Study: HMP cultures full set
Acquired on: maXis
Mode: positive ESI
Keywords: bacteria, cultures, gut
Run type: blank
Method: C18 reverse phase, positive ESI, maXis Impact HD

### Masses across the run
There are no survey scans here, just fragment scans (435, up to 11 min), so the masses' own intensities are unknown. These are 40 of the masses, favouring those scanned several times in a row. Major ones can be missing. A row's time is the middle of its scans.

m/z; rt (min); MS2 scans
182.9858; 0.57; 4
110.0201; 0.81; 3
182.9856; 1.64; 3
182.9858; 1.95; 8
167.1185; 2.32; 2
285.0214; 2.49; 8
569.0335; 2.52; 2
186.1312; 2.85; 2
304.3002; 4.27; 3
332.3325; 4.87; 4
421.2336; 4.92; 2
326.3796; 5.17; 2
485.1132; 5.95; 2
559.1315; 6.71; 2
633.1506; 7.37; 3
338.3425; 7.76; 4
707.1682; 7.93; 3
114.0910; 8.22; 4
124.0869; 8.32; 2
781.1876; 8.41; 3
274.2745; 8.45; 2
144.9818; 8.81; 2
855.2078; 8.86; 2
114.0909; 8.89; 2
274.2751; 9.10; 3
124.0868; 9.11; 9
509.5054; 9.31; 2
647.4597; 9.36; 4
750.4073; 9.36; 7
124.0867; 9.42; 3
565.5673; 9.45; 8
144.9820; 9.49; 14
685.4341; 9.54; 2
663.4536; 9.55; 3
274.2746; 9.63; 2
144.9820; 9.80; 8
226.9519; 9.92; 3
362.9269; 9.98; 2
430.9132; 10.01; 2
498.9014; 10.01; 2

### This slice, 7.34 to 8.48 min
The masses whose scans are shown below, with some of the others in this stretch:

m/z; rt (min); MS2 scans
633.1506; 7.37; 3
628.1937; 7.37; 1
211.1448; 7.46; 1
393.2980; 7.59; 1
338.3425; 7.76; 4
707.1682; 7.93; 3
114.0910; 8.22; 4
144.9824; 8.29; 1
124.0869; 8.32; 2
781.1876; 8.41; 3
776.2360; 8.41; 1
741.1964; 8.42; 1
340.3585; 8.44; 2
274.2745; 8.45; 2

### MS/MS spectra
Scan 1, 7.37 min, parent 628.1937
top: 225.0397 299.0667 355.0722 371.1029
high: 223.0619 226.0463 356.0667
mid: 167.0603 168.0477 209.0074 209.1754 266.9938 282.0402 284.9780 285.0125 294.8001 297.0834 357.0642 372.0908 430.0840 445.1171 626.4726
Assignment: Reads as siloxane background ion. This scan alone may not settle the call. Confidence 0.93.

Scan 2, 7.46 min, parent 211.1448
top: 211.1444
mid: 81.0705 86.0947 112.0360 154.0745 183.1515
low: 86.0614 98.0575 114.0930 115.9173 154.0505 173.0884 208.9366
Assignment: Composition C11H19N2O2+; not identified further.

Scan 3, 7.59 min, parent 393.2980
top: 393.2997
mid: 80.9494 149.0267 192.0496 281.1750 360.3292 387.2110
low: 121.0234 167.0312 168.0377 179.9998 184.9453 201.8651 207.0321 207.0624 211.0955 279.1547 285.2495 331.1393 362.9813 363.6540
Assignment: Tentative composition C22H42NaO4+. This scan alone may not settle the call.

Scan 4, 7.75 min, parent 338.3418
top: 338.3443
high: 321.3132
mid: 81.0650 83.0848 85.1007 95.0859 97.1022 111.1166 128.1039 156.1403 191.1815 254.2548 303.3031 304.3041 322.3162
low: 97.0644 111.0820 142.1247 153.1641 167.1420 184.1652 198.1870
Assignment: Mass differences fit NH3 to 321.3132, H2O + NH3 to 303.3031. Low-mass fragments fit 153.1641 C11H21+, 111.1166 C8H15+, 95.0859 C7H11+, 85.1007 C6H13+, 83.0848 C6H11+.

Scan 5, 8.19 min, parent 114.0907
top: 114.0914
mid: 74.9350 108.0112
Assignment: Composition C6H12NO+; not identified further. This scan alone may not settle the call.

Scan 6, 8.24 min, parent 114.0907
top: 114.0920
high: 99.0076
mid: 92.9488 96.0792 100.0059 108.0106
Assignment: Tentative composition C6H12NO+.

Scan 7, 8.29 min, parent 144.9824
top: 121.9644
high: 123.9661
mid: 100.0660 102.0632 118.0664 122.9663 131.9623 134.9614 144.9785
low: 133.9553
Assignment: Reads as inorganic or metal-containing ion. Confidence 0.80.

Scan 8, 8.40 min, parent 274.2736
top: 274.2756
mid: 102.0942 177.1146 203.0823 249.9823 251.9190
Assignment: Tentative composition C16H36NO2+.

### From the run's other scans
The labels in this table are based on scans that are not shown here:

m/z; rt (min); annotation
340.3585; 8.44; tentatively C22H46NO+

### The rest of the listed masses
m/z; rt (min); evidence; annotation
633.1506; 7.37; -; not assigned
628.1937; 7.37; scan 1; probably a siloxane background ion
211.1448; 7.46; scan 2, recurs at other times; probably C11H19N2O2+ (perhaps background, or a peak's tail)
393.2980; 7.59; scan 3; tentatively C22H42NaO4+
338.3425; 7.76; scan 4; not assigned
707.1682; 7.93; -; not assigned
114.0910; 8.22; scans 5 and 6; probably C6H12NO+
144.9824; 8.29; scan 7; probably an inorganic or metal-containing ion
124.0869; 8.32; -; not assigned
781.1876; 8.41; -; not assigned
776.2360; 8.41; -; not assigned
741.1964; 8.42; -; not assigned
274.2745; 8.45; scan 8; tentatively C16H36NO2+